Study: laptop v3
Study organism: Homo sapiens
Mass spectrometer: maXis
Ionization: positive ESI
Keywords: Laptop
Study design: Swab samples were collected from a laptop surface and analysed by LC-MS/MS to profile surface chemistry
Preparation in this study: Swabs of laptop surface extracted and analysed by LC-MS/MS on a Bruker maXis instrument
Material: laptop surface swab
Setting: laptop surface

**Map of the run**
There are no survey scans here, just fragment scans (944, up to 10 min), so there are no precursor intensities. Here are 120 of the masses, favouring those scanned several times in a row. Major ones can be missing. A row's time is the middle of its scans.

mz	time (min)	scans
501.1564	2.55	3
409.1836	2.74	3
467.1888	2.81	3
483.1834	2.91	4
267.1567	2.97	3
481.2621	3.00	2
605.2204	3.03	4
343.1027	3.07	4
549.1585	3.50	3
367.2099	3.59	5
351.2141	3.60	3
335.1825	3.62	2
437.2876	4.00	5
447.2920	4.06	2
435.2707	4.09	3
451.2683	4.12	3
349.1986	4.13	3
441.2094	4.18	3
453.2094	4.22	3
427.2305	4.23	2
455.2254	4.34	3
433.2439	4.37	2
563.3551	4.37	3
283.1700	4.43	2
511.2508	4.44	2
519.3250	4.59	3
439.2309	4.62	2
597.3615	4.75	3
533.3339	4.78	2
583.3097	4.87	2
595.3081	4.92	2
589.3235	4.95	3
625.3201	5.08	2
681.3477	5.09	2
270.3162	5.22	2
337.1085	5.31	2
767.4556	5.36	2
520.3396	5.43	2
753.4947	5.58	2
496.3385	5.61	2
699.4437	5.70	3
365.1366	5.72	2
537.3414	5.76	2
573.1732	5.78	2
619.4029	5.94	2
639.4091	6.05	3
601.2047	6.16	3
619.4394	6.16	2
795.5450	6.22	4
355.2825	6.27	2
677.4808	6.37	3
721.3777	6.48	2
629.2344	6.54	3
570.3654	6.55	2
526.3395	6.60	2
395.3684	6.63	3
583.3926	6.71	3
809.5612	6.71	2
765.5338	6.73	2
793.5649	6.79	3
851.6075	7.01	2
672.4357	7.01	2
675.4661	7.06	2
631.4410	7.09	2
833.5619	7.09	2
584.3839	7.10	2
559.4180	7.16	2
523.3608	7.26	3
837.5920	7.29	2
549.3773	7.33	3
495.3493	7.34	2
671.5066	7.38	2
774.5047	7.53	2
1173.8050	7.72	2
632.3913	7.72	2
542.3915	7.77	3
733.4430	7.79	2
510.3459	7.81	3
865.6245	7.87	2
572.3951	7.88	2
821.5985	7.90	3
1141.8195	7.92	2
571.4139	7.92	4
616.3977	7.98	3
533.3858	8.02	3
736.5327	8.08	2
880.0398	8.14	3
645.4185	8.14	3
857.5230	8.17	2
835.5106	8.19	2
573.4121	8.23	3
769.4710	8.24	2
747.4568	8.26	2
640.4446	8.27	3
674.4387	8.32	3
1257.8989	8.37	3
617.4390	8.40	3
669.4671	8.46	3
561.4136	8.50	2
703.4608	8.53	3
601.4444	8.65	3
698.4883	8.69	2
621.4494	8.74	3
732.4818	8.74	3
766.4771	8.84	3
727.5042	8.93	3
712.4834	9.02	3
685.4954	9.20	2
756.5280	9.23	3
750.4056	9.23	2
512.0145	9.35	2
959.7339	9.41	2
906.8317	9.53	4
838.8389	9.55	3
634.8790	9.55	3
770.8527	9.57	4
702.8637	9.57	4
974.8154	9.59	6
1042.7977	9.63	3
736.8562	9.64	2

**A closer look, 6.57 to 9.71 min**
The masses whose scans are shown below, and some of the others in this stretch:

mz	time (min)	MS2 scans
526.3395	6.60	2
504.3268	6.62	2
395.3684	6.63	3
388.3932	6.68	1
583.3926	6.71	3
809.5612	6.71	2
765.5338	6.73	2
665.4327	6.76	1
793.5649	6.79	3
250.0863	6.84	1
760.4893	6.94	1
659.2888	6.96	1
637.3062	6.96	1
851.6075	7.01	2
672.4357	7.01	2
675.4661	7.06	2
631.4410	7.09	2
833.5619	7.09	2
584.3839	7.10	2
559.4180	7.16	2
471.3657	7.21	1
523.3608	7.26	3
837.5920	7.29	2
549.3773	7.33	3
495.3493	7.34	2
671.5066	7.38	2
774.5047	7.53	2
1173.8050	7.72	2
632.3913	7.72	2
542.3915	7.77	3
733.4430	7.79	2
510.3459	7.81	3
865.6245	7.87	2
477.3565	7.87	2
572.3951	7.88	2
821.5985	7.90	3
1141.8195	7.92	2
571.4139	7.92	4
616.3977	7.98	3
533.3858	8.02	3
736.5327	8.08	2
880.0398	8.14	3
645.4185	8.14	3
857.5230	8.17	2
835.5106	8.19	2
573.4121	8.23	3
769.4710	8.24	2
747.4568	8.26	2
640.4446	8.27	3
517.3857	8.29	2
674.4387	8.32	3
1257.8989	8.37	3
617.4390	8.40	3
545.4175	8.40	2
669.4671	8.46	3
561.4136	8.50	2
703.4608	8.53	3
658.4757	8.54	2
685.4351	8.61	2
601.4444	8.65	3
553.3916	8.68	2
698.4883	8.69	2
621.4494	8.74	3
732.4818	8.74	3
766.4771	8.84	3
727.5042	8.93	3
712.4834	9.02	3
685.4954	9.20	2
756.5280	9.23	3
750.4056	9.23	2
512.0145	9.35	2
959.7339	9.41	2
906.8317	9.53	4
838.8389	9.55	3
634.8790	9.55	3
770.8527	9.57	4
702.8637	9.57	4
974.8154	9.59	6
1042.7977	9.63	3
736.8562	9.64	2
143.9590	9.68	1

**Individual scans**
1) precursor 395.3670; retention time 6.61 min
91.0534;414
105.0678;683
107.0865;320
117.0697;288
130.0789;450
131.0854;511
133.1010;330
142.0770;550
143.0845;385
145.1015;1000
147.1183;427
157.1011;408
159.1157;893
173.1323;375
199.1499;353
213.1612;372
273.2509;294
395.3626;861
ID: Fragments with one fitting formula: 173.1323 C13H17+, 157.1011 C12H13+, 145.1015 C11H13+, 133.1010 C10H13+, 131.0854 C10H11+, 117.0697 C9H9+, 107.0865 C8H11+, 91.0534 C7H7+.

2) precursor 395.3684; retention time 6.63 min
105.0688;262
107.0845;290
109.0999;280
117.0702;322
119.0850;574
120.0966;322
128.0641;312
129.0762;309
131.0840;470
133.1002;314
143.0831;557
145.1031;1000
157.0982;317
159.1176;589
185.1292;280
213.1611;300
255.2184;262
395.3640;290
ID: Ion formula C29H47+; adduct and structure open. This scan alone may not settle the call. Some main peaks are unassigned, so the spectrum may be mixed.

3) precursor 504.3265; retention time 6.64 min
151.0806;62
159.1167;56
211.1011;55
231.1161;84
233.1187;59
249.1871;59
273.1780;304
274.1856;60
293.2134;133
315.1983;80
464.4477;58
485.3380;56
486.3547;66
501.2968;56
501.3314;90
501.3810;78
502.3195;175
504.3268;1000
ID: Fragments with one fitting formula: 159.1167 C12H15+.

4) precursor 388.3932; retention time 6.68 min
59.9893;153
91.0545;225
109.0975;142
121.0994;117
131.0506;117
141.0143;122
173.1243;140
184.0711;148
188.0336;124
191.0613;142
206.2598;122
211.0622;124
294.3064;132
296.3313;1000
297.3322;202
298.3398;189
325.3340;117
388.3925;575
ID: [M]+ of C27H50N; a weak lead is N-Benzyldimethylstearyl ammonium, CCCCCCCCCCCCCCCCCC[N+](C)(C)Cc1ccccc1 or something close to it. Some main peaks are unassigned, so the spectrum may be mixed.

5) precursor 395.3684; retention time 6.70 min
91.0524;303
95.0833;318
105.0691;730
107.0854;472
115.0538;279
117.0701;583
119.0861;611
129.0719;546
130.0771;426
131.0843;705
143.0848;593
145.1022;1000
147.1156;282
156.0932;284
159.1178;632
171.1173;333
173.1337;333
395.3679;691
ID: C29H47+; most likely C29H50O2 as [M+H-2H2O]+. No structure assigned.

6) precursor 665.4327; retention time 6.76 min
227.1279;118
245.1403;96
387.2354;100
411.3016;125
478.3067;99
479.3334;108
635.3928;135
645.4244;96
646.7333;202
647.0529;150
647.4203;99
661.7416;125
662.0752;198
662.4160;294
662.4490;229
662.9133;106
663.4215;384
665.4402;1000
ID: Mass differences fit H2O to 647.4203, HF to 645.4244.

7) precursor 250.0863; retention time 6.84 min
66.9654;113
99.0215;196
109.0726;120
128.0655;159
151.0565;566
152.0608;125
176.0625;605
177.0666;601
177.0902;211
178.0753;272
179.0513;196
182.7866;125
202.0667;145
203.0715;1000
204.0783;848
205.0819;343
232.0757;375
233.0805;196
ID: Ion formula C16H12NO2+; adduct and structure open. This scan alone may not settle the call. Some main peaks are unassigned, so the spectrum may be mixed.

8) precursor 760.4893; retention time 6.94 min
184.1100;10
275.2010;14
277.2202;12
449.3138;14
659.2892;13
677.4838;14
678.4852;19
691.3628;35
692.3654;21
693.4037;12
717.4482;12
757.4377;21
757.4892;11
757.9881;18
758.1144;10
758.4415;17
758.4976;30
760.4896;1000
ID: Best ion formula, uncertain: C41H72NNaO8P+.

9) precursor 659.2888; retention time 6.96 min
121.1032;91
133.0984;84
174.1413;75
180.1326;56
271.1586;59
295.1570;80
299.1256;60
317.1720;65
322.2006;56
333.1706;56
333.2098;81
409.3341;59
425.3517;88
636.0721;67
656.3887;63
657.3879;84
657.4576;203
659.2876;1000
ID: Best ion formula, uncertain: C33H50NaO8P2+. Another ion of the same compound would help confirm this.

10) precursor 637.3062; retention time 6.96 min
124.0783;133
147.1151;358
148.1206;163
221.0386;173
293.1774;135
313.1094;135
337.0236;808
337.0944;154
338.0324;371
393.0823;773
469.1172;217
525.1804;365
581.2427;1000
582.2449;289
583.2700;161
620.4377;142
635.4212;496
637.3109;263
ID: Best ion formula, uncertain: C33H51O8P2+. This scan alone may not settle the call.

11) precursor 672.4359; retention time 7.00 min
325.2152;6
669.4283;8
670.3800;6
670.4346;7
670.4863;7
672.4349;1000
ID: Best ion formula, uncertain: C40H67BrNO2+.

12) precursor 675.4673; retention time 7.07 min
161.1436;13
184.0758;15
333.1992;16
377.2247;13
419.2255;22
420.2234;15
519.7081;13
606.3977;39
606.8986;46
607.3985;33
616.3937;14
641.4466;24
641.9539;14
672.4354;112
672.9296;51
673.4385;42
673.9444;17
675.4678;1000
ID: Mass differences fit C3H9N to 616.3937.

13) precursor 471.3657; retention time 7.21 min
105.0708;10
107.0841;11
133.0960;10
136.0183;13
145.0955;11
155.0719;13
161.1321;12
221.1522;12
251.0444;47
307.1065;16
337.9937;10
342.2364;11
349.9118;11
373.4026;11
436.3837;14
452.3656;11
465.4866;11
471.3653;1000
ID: Fragments with one fitting formula: 161.1321 C12H17+, 105.0708 C8H9+.

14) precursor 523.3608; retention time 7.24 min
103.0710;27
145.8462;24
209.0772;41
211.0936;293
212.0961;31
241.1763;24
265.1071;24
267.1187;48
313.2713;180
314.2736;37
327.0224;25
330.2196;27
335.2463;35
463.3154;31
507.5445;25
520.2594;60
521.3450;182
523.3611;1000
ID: Ion formula C28H52NaO7+; adduct and structure open. This scan alone may not settle the call.

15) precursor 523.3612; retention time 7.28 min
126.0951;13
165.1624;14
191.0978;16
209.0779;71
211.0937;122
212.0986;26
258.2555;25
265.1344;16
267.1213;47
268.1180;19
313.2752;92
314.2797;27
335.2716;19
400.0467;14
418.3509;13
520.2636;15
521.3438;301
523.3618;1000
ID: Ion formula C28H52NaO7+; adduct and structure open. Likely class: Glycerolipids.
Assigned peaks:
523.3618 C28H52NaO7+ precursor
335.2716 C25H35+
313.2752 C19H37O3+
211.0937 C9H16NaO4+
209.0779 C9H14NaO4+

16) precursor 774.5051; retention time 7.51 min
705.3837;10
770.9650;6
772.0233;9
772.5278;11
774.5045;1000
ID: Best ion formula, uncertain: C44H73NO8P+. This scan alone may not settle the call.

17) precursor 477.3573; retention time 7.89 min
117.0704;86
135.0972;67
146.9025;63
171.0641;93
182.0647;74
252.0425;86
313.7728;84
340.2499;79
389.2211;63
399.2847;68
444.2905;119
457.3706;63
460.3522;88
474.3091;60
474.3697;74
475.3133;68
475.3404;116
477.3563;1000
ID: Best ion formula, uncertain: C29H49O5+. This scan alone may not settle the call.

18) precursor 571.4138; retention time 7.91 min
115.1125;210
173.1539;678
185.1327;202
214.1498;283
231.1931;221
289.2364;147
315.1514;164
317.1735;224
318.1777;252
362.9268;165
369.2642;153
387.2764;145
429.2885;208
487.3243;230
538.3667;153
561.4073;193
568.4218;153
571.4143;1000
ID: Fragments with one fitting formula: 173.1539 C10H21O2+, 115.1125 C7H15O+.

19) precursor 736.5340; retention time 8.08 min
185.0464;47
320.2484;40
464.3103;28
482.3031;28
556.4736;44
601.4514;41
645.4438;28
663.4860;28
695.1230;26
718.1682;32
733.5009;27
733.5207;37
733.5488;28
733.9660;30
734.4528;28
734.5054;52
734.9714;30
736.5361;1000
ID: Ion formula C40H75NNaO9+; adduct and structure open. Another ion of the same compound would help confirm this.

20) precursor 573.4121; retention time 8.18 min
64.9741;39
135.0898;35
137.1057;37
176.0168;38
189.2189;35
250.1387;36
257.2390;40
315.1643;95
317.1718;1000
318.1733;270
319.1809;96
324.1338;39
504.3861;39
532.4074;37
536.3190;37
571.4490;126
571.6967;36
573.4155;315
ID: C33H58NaO6+; most likely C33H58O6 as [M+Na]+. No structure assigned. This scan alone may not settle the call.
Assigned peaks:
573.4155 C33H58NaO6+ precursor
317.1718 C17H26NaO4+

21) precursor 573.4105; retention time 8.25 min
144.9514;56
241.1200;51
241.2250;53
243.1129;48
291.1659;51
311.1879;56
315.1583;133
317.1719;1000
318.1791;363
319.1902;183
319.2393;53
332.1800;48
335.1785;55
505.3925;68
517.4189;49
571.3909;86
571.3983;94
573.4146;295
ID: Best ion formula, uncertain: C33H58NaO6+. This scan alone may not settle the call.
Assigned peaks:
573.4146 C33H58NaO6+ precursor
319.1902 C19H27O4+
318.1791 C17H27NaO4+•
317.1719 C17H26NaO4+
241.1200 C14H18NaO2+

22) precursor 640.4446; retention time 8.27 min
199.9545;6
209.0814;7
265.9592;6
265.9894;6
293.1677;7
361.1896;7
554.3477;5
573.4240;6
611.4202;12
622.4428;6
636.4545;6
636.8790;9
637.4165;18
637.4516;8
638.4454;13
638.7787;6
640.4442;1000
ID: Best ion formula, uncertain: C37H64NNaO4P+. This scan alone may not settle the call.

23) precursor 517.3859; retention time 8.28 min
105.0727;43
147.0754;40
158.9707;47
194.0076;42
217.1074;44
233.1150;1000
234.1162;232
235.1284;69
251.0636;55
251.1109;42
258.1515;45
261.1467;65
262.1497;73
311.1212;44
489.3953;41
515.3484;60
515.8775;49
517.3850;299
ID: C30H54NaO5+; most likely C30H54O5 as [M+Na]+. No structure assigned. This scan alone may not settle the call.
Assigned peaks:
517.3850 C30H54NaO5+ precursor
233.1150 C12H18NaO3+
217.1074 C10H17O5+

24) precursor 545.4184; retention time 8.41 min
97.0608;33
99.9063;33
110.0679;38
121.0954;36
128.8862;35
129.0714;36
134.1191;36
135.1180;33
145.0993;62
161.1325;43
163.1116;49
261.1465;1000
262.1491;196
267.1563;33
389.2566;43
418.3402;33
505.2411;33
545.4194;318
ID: Best ion formula, uncertain: C32H58NaO5+.
Assigned peaks:
545.4194 C32H58NaO5+ precursor
261.1465 C14H22NaO3+
163.1116 C11H15O+
161.1325 C12H17+

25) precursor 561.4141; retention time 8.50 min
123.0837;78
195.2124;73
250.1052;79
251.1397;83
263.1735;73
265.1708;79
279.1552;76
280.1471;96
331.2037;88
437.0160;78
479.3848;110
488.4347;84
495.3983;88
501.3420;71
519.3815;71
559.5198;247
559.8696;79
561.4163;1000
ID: Best ion formula, uncertain: C34H57O6+. This scan alone may not settle the call.

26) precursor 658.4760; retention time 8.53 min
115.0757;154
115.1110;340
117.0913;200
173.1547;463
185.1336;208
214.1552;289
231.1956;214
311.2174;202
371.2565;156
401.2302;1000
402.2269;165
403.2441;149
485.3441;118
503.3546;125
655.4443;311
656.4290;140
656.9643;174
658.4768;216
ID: Best ion formula, uncertain: C38H66NaO7+. What was isolated is the M+1 isotope of that ion.

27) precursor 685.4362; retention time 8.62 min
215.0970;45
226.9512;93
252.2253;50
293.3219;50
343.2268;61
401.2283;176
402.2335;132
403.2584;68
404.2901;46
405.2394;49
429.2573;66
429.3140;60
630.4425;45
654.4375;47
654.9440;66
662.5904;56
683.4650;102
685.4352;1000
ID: Ion formula C42H63NaO4P+; adduct and structure open. Another ion of the same compound would help confirm this.

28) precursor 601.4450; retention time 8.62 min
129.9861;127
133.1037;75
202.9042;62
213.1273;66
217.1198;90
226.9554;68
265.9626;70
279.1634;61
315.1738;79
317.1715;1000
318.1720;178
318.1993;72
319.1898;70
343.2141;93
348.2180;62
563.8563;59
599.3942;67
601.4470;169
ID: Best ion formula, uncertain: C37H61O6+. This scan alone may not settle the call. Some main peaks are unassigned, so the spectrum may be mixed.

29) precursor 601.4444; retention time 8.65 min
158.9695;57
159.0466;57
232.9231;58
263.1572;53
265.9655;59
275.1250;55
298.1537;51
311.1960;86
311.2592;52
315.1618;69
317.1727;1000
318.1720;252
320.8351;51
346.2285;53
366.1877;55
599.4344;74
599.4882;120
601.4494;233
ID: Best ion formula, uncertain: C37H61O6+. This scan alone may not settle the call.
Assigned peaks:
601.4494 C37H61O6+ precursor
317.1727 C19H25O4+
311.2592 C19H35O3+

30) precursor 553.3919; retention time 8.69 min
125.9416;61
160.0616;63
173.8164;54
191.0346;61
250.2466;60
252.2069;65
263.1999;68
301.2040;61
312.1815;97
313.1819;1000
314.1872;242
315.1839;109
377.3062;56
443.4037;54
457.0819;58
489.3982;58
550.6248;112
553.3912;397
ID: Best ion formula, uncertain: C30H58NaO5S+. This scan alone may not settle the call.
Assigned peaks:
553.3912 C30H58NaO5S+ precursor
489.3982 C28H57O4S+ (loss of C2HNaO)
377.3062 C21H45O3S+ (loss of C9H13NaO2)
263.1999 C17H27O2+
Ranked candidates for C30H58O5S [M+Na]+:
Didodecyl 3,3'-sulphinylbispropionate, CCCCCCCCCCCCOC(=O)CC[S+]([O-])CCC(=O)OCCCCCCCCCCCC: 24%
other: 76%

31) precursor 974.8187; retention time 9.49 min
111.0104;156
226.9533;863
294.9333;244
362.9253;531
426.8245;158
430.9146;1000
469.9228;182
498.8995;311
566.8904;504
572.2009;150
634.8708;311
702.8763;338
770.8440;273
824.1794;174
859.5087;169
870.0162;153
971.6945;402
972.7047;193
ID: Best ion formula, uncertain: C63H108NO6+. Some main peaks are unassigned, so the spectrum may be mixed.

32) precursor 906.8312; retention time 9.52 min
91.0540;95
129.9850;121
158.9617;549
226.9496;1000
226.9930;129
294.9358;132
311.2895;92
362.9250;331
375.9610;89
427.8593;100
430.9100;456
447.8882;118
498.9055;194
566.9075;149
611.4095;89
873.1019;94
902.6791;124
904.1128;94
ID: Likely salt cluster ion. This scan alone may not settle the call.

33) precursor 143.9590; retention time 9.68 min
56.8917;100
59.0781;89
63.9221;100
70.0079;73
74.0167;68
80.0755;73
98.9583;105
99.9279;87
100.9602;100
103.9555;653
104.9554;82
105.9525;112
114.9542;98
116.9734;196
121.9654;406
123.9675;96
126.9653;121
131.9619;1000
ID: Likely inorganic or metal-containing ion.

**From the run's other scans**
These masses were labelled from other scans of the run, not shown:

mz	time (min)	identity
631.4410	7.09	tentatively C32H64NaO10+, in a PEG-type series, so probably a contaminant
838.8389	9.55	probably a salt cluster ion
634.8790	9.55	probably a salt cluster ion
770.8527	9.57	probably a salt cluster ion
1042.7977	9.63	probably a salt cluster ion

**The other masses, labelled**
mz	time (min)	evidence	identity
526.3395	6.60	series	likely an ethoxylated polymer, one of a series with steps of C2H4O
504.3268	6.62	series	likely an ethoxylated polymer, one of a series with steps of C2H4O
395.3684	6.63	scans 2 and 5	probably C29H50O2 [M+H-2H2O]+
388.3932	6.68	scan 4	tentatively N-Benzyldimethylstearyl ammonium or an isomer, C27H50N [M]+ (the spectrum may be mixed), usually a lab contaminant
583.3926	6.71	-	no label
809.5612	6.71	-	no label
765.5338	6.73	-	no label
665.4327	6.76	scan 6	no label
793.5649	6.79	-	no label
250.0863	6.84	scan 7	probably C16H12NO2+ (the spectrum may be mixed)
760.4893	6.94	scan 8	tentatively C41H72NNaO8P+, in a PEG-type series, so probably a contaminant
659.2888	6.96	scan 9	tentatively C33H50NaO8P2+
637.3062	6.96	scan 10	tentatively C33H51O8P2+
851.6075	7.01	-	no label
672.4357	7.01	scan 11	tentatively C40H67BrNO2+, in a PEG-type series, so probably a contaminant
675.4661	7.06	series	likely an ethoxylated polymer, one of a series with steps of C2H4O
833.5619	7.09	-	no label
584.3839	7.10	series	likely an ethoxylated polymer, one of a series with steps of C2H4O
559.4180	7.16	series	likely an ethoxylated polymer, one of a series with steps of C2H4O
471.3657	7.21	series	likely an ethoxylated polymer, one of a series with steps of C2H4O
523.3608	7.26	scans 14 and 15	probably C28H52NaO7+
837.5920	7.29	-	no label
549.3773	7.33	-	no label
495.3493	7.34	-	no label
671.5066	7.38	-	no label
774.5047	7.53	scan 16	tentatively C44H73NO8P+, in a PEG-type series, so probably a contaminant
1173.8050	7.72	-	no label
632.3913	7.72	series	likely an ethoxylated polymer, one of a series with steps of C2H4O
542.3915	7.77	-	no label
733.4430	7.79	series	likely an ethoxylated polymer, one of a series with steps of C2H4O
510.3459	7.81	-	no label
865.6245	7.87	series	likely an ethoxylated polymer, one of a series with steps of C2H4O
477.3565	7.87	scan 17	tentatively C29H49O5+
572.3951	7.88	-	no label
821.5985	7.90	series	likely an ethoxylated polymer, one of a series with steps of C2H4O
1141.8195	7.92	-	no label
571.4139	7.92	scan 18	no label
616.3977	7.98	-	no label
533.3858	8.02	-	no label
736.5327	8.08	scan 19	probably C40H75NNaO9+
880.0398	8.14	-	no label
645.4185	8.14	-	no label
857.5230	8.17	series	likely an ethoxylated polymer, one of a series with steps of C2H4O
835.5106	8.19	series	likely an ethoxylated polymer, one of a series with steps of C2H4O
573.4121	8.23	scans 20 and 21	probably C33H58O6 [M+Na]+
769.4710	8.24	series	likely an ethoxylated polymer, one of a series with steps of C2H4O
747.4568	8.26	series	likely an ethoxylated polymer, one of a series with steps of C2H4O
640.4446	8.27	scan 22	tentatively C37H64NNaO4P+
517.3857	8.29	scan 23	probably C30H54O5 [M+Na]+
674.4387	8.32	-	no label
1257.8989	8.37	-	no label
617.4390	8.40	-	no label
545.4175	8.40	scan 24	tentatively C32H58NaO5+
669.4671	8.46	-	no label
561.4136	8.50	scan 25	tentatively C34H57O6+
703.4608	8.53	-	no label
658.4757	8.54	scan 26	perhaps an isotope peak of C38H66NaO7+
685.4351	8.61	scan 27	probably C42H63NaO4P+
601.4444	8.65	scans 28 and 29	tentatively C37H61O6+ (the spectrum may be mixed)
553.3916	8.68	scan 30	tentatively C30H58NaO5S+
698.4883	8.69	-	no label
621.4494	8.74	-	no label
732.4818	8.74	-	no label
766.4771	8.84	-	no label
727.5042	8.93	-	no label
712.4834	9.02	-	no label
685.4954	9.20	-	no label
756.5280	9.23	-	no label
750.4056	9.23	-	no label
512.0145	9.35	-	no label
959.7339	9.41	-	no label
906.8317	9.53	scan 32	probably a salt cluster ion
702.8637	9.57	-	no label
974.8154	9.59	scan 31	tentatively C63H108NO6+ (the spectrum may be mixed)
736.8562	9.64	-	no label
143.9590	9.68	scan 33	probably an inorganic or metal-containing ion